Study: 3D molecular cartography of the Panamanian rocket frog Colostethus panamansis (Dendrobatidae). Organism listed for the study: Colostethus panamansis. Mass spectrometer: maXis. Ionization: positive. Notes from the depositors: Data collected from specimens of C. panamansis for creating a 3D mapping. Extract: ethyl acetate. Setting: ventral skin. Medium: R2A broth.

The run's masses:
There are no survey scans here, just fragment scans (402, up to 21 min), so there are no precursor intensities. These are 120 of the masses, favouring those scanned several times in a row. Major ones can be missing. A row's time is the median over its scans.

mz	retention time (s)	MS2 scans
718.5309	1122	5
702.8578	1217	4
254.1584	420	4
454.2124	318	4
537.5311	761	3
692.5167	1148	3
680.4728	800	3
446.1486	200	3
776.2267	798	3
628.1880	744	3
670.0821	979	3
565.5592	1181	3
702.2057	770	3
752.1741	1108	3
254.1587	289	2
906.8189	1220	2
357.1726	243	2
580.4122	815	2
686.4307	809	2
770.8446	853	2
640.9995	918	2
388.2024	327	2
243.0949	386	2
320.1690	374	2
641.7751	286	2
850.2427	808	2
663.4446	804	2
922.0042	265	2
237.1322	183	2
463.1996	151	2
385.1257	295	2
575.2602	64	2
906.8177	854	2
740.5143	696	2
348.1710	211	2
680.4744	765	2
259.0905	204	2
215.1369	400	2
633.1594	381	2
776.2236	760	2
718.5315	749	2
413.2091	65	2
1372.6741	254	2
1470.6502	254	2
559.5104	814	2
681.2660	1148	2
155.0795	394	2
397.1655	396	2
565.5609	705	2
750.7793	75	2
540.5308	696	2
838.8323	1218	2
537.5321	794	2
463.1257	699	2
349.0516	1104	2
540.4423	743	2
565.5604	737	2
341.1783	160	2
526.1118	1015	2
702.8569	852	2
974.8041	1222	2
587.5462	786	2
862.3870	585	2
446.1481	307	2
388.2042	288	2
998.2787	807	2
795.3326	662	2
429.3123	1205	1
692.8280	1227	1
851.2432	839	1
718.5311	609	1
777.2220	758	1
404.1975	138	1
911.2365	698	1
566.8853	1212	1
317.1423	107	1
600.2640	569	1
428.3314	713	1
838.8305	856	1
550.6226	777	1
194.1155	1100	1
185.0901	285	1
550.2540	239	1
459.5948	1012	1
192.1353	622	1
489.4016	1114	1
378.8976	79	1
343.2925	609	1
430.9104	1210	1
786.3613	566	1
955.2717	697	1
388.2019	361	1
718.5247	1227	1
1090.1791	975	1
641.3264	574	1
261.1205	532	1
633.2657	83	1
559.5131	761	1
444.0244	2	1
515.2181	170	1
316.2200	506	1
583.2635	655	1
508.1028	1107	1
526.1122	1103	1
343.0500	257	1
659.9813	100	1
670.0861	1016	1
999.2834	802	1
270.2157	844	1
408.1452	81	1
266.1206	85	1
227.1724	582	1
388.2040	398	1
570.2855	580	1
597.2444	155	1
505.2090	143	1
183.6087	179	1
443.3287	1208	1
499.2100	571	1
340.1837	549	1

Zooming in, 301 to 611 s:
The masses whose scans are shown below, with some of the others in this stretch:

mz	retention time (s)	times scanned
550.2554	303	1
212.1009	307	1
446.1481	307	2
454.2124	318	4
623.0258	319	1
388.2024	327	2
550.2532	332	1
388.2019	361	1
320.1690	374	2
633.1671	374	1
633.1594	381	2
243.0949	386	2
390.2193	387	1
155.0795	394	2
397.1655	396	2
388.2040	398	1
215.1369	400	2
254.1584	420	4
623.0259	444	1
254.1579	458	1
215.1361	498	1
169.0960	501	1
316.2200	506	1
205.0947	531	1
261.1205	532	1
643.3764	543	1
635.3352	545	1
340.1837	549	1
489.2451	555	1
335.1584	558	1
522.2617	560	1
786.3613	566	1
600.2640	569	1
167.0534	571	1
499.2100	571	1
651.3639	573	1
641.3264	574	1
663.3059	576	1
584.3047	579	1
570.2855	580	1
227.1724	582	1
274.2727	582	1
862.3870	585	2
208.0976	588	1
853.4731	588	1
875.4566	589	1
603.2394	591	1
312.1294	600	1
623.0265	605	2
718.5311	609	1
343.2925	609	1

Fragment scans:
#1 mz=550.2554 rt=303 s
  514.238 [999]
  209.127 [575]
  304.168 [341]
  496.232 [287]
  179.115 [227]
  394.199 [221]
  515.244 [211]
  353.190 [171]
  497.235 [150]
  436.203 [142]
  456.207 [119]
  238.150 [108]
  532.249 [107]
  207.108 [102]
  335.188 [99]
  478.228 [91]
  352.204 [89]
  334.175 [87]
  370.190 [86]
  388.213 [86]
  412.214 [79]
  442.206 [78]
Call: Precursor loses H2O to 532.249, 2 H2O to 514.238. No formula scored well. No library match.

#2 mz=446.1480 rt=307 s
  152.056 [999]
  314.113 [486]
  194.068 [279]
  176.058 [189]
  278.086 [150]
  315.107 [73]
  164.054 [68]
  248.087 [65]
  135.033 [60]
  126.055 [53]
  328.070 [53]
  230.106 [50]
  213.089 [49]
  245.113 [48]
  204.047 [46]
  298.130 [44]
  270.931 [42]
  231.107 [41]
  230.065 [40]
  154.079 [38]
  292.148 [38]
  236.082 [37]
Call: Tentative formulas, best first: C21H25N3O6P+, score 0.08. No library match.

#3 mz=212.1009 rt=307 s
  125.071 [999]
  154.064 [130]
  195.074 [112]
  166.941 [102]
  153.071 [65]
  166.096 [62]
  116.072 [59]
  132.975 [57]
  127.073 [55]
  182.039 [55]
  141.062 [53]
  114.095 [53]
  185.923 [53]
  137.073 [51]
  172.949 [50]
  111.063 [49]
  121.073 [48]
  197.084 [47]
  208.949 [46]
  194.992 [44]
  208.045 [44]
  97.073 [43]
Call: Ion C9H14N3O3+, likely [M+H]+ of C9H13N3O3; structure open. Likely class: Carboxylic acids and derivatives. This scan alone may not settle the call.
Assigned peaks:
  195.074 C9H11N2O3+ (loss of NH3)
  166.096 C8H12N3O+ (loss of CH2O2)
  125.071 C6H9N2O+ (loss of C3H5NO2)
  116.072 C5H10NO2+ (loss of C4H4N2O)

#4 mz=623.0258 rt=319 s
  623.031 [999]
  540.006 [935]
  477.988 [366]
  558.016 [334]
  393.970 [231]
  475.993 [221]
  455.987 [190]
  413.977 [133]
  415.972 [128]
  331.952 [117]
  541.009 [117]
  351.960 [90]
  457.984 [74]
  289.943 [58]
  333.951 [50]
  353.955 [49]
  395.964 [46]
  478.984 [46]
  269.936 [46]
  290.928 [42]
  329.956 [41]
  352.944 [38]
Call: Reads as inorganic or metal-containing ion.

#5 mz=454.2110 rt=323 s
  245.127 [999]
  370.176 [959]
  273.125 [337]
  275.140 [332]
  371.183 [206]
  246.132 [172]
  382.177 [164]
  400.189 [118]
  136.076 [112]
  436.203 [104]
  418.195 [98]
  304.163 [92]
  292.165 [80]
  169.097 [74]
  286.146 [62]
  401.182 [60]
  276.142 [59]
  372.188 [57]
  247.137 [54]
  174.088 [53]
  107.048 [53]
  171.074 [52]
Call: Precursor loses H2O to 436.203. Tentative formulas, best first: C19H38NO7P2+, score 0.62. Top candidate: [M+H]+ of C19H37NO7P2. If C19H38NO7P2+: peaks explained: 436.203 C19H36NO6P2+, 401.182 C16H35O7P2+, 292.165 C13H27NO4P+, 275.140 C13H24O4P+, 273.125 C13H22O4P+, 245.127 C12H22O3P+, 169.097 C6H18O3P+, 136.076 C8H10NO+, 107.048 C7H7O+. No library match.

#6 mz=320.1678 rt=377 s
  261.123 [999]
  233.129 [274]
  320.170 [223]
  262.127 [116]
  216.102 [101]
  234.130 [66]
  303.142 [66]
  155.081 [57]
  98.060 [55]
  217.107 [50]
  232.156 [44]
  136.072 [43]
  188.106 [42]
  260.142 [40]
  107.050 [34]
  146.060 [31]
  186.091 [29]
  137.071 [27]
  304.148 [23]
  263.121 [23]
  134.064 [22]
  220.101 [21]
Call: [M+H]+ of C15H21N5O3; a weak lead is N=C(N)NCCCC1NC(=O)C(Cc2ccc(O)cc2)NC1=O or something close to it.
Assigned peaks:
  320.170 C15H22N5O3+ precursor
  303.142 C15H19N4O3+ (loss of NH3)
  261.123 C14H17N2O3+ (loss of CH5N3)
  260.142 C14H18N3O2+ (loss of CH4N2O)
  233.129 C13H17N2O2+ (loss of C2H5N3O)
  232.156 C12H18N5+ (loss of C3H4O3)
  216.102 C13H14NO2+
  155.081 C7H11N2O2+
  136.072 C3H10N3O3+
  98.060 C5H8NO+

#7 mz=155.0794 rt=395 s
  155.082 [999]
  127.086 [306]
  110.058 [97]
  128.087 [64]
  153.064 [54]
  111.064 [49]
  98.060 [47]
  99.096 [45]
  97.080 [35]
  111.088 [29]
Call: Precursor loses CO to 127.086, CH3NO to 110.058. No formula scored well. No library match.

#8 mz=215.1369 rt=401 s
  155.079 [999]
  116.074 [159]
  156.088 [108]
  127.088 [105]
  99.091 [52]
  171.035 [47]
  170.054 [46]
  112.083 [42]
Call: Low-mass fragments fit 99.091 C5H11N2+. No formula scored well. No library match.

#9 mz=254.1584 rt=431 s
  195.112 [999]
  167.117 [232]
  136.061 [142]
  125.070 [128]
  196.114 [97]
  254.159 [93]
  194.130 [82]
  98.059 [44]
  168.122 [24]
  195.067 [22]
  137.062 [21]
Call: [M+H]+ of C11H19N5O2; a weak lead is Verpacamide A, NC(N)=NCCCC1NC(=O)C2CCCN2C1=O or something close to it. Likely class: Carboxylic acids and derivatives.
Assigned peaks:
  254.159 C11H20N5O2+ precursor
  195.112 C10H15N2O2+ (loss of CH5N3)
  194.130 C10H16N3O+ (loss of CH4N2O)
  167.117 C9H15N2O+ (loss of C2H5N3O)
  136.061 C5H6N5+
  125.070 C6H9N2O+
  98.059 C5H8NO+
Ranked candidates for C11H19N5O2 [M+H]+:
  Verpacamide A, NC(N)=NCCCC1NC(=O)C2CCCN2C1=O 0.45
  something else 0.55

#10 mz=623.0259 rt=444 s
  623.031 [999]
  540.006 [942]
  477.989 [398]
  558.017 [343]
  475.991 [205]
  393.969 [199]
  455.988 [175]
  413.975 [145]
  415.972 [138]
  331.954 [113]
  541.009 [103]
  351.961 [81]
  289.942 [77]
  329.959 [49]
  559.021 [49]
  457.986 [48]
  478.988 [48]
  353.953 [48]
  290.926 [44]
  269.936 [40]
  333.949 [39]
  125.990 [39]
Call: Reads as inorganic or metal-containing ion.

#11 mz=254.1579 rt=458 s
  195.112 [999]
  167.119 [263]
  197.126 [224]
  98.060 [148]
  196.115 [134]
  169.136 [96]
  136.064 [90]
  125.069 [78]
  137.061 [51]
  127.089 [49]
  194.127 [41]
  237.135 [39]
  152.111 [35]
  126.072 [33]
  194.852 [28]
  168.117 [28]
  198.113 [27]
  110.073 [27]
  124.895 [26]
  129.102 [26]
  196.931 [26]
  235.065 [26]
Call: [M+H]+ of C11H19N5O2; a weak lead is Verpacamide A, NC(N)=NCCCC1NC(=O)C2CCCN2C1=O or something close to it.
Assigned peaks:
  195.112 C10H15N2O2+ (loss of CH5N3)
  194.127 C10H16N3O+ (loss of CH4N2O)
  167.119 C9H15N2O+ (loss of C2H5N3O)
  137.061 C8H9O2+
  98.060 C5H8NO+

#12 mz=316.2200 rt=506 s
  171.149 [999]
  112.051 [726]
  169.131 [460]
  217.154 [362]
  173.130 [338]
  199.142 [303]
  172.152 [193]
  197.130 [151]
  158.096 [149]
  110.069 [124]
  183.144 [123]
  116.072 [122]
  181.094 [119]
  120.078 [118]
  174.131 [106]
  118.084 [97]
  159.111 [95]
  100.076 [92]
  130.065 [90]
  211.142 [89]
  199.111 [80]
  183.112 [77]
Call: Low-mass fragments fit 118.084 C5H12NO2+, 116.072 C5H10NO2+. No formula scored well. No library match.

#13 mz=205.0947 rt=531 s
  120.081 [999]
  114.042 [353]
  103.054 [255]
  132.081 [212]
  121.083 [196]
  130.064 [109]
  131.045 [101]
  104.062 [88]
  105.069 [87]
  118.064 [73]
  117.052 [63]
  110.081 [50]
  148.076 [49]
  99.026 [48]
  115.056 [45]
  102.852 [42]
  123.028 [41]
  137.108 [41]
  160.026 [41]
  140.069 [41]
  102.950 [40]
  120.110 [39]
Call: Ion C11H13N2O2+, likely [M+H]+ of C11H12N2O2; structure open. Likely class: Carboxylic acids and derivatives.
Assigned peaks:
  148.076 C9H10NO+ (loss of C2H3NO)
  140.069 C7H10NO2+ (loss of C4H3N)
  132.081 C9H10N+ (loss of C2H3NO2)
  130.064 C9H8N+ (loss of C2H5NO2)
  120.081 C8H10N+ (loss of C3H3NO2)
  118.064 C8H8N+ (loss of C3H5NO2)
  115.056 C9H7+ (loss of C2H6N2O2)
  105.069 C8H9+
  103.054 C8H7+
Ranked candidates for C11H12N2O2 [M+H]+:
  O=C1CNC(=O)C(Cc2ccccc2)N1 0.16
  3-[(1S)-1-amino-2-phenylethyl]-4H-1,2-oxazol-5-one, NC(Cc1ccccc1)C1=NOC(=O)C1 0.04
  something else 0.80

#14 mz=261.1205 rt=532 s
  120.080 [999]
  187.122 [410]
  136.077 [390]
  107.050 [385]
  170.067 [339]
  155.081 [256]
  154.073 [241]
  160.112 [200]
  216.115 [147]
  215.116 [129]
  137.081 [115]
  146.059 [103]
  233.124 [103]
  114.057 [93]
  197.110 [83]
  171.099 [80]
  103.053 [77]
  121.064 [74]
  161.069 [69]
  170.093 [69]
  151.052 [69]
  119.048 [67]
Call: Best ion formula, uncertain: C14H17N2O3+. This scan alone may not settle the call.
Assigned peaks:
  215.116 C13H15N2O+ (loss of CH2O2)
  187.122 C12H15N2+ (loss of C2H2O3)
  161.069 C9H9N2O+
  160.112 C11H14N+
  155.081 C7H11N2O2+
  146.059 C9H8NO+
  136.077 C8H10NO+
  121.064 C8H9O+
  120.080 C8H10N+
  119.048 C8H7O+
  107.050 C7H7O+
  103.053 C8H7+
Ranked candidates for C14H16N2O3 [M+H]+:
  cyclo(Phe-4-Hyp), O=C1C(Cc2ccccc2)N=C(O)C2CC(O)CN12 0.29
  cyclo(-L-Phe-D-6-Hyp), O=C1C(Cc2ccccc2)N=C(O)C2(O)CCCN12 0.07
  3S-hydroxylcyclo(S-Pro-S-Phe), O=C1NC(Cc2ccccc2)C(=O)N2C(O)CCC12 0.04
  something else 0.60

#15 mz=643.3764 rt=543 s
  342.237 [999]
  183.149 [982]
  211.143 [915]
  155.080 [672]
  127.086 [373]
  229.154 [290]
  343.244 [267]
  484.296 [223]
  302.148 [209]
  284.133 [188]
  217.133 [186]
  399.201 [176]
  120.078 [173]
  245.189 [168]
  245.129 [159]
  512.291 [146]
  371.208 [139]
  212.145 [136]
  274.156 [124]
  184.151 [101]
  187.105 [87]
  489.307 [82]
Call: Ion C33H51N6O7+, likely [M+H]+ of C33H50N6O7; structure open. Likely class: Polypeptides.
Assigned peaks:
  284.133 C11H18N5O4+
  245.189 C17H25O+
  245.129 C14H17N2O2+
  229.154 C11H21N2O3+
  217.133 C13H17N2O+
  211.143 C11H19N2O2+
  183.149 C10H19N2O+
  155.080 C7H11N2O2+
  127.086 C6H11N2O+
  120.078 C3H10N3O2+
Ranked candidates for C33H50N6O7 [M+H]+:
  CCC(C)C(NC(=O)C(NC(=O)C1CCCN1C(=O)C(Cc1ccccc1)NC(=O)C1CCCN1C(=O)CN)C(C)CC)C(=O)O 0.09
  CCC(C)C(NC(=O)C1CCCN1C(=O)C(Cc1ccccc1)NC(=O)C1CCCN1C(=O)CN)C(=O)NC(CC(C)C)C(=O)O 0.03
  something else 0.88

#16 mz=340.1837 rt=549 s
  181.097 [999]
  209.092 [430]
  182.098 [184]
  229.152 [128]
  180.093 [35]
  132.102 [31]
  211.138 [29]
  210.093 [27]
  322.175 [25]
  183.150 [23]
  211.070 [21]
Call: Ion C16H26N3O5+, likely [M+H]+ of C16H25N3O5; structure open. This scan alone may not settle the call.
Assigned peaks:
  229.152 C11H21N2O3+
  209.092 C10H13N2O3+
  181.097 C9H13N2O2+

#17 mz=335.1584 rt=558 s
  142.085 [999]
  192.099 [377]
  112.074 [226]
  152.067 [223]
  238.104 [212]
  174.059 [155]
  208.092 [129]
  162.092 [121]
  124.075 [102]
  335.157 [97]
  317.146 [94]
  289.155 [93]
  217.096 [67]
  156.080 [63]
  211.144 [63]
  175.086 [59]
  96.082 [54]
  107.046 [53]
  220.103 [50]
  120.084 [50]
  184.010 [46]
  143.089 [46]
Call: Ion C17H23N2O5+, likely [M+H]+ of C17H22N2O5; structure open. This scan alone may not settle the call.
Assigned peaks:
  335.157 C17H23N2O5+ precursor
  289.155 C16H21N2O3+ (loss of CH2O2)
  217.096 C12H13N2O2+
  211.144 C11H19N2O2+
  175.086 C10H11N2O+
  162.092 C10H12NO+
  156.080 C11H10N+
  142.085 C7H12NO2+
  124.075 C7H10NO+
  112.074 C6H10NO+
  107.046 C2H7N2O3+
  96.082 C6H10N+

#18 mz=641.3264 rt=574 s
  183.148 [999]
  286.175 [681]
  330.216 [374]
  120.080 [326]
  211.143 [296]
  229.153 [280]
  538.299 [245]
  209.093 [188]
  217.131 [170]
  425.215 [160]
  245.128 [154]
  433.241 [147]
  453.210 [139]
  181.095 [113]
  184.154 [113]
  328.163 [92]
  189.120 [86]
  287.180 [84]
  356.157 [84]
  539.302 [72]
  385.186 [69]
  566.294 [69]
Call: No formula scored well. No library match.

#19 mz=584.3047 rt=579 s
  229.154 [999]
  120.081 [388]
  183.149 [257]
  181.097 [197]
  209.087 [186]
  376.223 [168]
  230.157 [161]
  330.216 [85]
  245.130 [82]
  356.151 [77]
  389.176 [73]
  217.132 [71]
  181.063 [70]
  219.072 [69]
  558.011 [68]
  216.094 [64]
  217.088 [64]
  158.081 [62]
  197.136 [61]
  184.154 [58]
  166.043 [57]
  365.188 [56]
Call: Ion C30H42N5O7+, likely [M+H]+ of C30H41N5O7; structure open. Likely class: Polypeptides.
Assigned peaks:
  389.176 C25H25O4+
  356.151 C20H22NO5+
  229.154 C11H21N2O3+
  219.072 C6H11N4O5+
  217.088 C13H13O3+
  209.087 C5H13N4O5+
  183.149 C10H19N2O+
  181.097 C9H13N2O2+
  158.081 C7H12NO3+
  120.081 C8H10N+

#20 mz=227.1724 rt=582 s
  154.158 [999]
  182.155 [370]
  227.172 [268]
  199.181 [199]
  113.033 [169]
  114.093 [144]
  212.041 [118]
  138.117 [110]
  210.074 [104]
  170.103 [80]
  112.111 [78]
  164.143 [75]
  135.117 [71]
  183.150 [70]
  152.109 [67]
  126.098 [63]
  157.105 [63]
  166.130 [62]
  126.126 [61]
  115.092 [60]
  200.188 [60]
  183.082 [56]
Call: Low-mass fragments fit 154.158 C10H20N+, 126.126 C8H16N+, 113.033 C4H5N2O2+, 112.111 C7H14N+. No formula scored well. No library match.

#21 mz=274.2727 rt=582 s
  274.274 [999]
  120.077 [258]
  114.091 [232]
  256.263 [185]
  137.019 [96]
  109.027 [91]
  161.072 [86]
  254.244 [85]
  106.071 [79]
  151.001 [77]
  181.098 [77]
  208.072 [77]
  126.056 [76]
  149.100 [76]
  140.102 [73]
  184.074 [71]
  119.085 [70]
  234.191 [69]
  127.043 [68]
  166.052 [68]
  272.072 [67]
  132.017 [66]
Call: Best ion formula, uncertain: C16H36NO2+. This scan alone may not settle the call.

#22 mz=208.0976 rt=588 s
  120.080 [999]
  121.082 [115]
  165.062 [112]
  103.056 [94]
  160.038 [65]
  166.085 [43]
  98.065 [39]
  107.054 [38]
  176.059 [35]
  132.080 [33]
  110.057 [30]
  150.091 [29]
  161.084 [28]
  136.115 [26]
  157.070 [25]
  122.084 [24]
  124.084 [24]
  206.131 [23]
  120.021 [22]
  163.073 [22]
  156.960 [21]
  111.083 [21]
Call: Likely N-acetylphenylalanine, CC(=O)NC(Cc1ccccc1)C(=O)O (C11H13NO3, [M+H]+). Likely class: Carboxylic acids and derivatives.
Assigned peaks:
  166.085 C9H12NO2+ (loss of C2H2O)
  160.038 C9H6NO2+
  120.080 C8H10N+ phenylalanine immonium
  103.056 C8H7+
Ranked candidates for C11H13NO3 [M+H]+:
  N-acetylphenylalanine, CC(=O)NC(Cc1ccccc1)C(=O)O 0.79
  something else 0.21

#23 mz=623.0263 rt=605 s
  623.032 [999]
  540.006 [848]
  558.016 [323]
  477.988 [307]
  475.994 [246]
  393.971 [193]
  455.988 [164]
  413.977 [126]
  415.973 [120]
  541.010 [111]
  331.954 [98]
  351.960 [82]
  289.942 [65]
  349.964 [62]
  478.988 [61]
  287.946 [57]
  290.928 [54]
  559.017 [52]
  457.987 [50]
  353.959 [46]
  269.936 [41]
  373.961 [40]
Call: Reads as inorganic or metal-containing ion.

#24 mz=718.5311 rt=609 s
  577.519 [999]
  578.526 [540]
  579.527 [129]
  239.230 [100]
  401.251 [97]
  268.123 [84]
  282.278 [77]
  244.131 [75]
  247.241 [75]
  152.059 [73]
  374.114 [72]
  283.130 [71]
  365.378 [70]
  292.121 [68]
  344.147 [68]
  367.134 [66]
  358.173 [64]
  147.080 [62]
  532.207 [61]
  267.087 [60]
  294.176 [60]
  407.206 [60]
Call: A weak lead: PE 34:1, C39H76NO8P, [M+H]+.
Assigned peaks:
  578.526 C33H73NO4P+
  577.519 C37H69O4+
  365.378 C25H49O+
  292.121 C15H18NO5+
  282.278 C18H36NO+
  247.241 C18H31+
  147.080 C10H11O+

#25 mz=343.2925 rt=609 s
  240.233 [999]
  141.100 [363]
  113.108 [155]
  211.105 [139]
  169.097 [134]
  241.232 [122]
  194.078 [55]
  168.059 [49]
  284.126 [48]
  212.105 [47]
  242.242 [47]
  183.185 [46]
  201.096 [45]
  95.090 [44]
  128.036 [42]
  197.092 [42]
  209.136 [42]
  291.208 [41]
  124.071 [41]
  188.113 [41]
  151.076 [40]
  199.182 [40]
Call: Best ion formula, uncertain: C19H39N2O3+.
Assigned peaks:
  240.233 C15H30NO+
  183.185 C11H23N2+
  169.097 C8H13N2O2+
  113.108 C6H13N2+

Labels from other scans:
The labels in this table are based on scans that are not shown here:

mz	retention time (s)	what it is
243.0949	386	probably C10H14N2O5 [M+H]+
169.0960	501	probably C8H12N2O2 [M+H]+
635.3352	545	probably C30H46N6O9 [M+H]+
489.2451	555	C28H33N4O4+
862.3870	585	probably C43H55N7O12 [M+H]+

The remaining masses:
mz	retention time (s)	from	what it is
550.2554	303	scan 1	unlabelled
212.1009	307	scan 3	probably C9H13N3O3 [M+H]+
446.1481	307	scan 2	unlabelled
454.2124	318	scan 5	unlabelled
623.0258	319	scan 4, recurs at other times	probably an inorganic or metal-containing ion (perhaps background, or a peak's tail)
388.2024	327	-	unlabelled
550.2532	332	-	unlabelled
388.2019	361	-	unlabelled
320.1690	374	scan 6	tentatively N=C(N)NCCCC1NC(=O)C(Cc2ccc(O)cc2)NC1=O or an isomer, C15H21N5O3 [M+H]+
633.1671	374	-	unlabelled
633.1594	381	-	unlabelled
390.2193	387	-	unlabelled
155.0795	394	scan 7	unlabelled
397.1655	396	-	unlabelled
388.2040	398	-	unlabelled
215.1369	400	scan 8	unlabelled
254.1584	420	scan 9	tentatively Verpacamide A or an isomer, C11H19N5O2 [M+H]+
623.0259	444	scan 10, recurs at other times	probably an inorganic or metal-containing ion (perhaps background, or a peak's tail)
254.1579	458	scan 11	tentatively Verpacamide A or an isomer, C11H19N5O2 [M+H]+
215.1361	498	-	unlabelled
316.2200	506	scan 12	unlabelled
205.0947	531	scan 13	probably C11H12N2O2 [M+H]+
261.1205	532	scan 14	tentatively C14H17N2O3+
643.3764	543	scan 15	probably C33H50N6O7 [M+H]+
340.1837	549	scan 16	probably C16H25N3O5 [M+H]+
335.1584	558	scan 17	probably C17H22N2O5 [M+H]+
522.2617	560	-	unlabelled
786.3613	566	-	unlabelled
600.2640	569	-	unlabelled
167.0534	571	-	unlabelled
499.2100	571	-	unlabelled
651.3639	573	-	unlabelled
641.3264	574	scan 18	unlabelled
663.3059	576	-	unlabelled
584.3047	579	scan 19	probably C30H41N5O7 [M+H]+
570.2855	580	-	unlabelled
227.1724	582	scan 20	unlabelled
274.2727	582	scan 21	tentatively C16H36NO2+
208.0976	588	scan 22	likely N-acetylphenylalanine, C11H13NO3 [M+H]+
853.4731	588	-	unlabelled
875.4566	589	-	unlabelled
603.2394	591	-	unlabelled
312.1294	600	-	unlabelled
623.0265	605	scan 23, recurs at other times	probably an inorganic or metal-containing ion (perhaps background, or a peak's tail)
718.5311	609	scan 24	tentatively PE 34:1, C39H76NO8P [M+H]+
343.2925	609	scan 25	tentatively C19H39N2O3+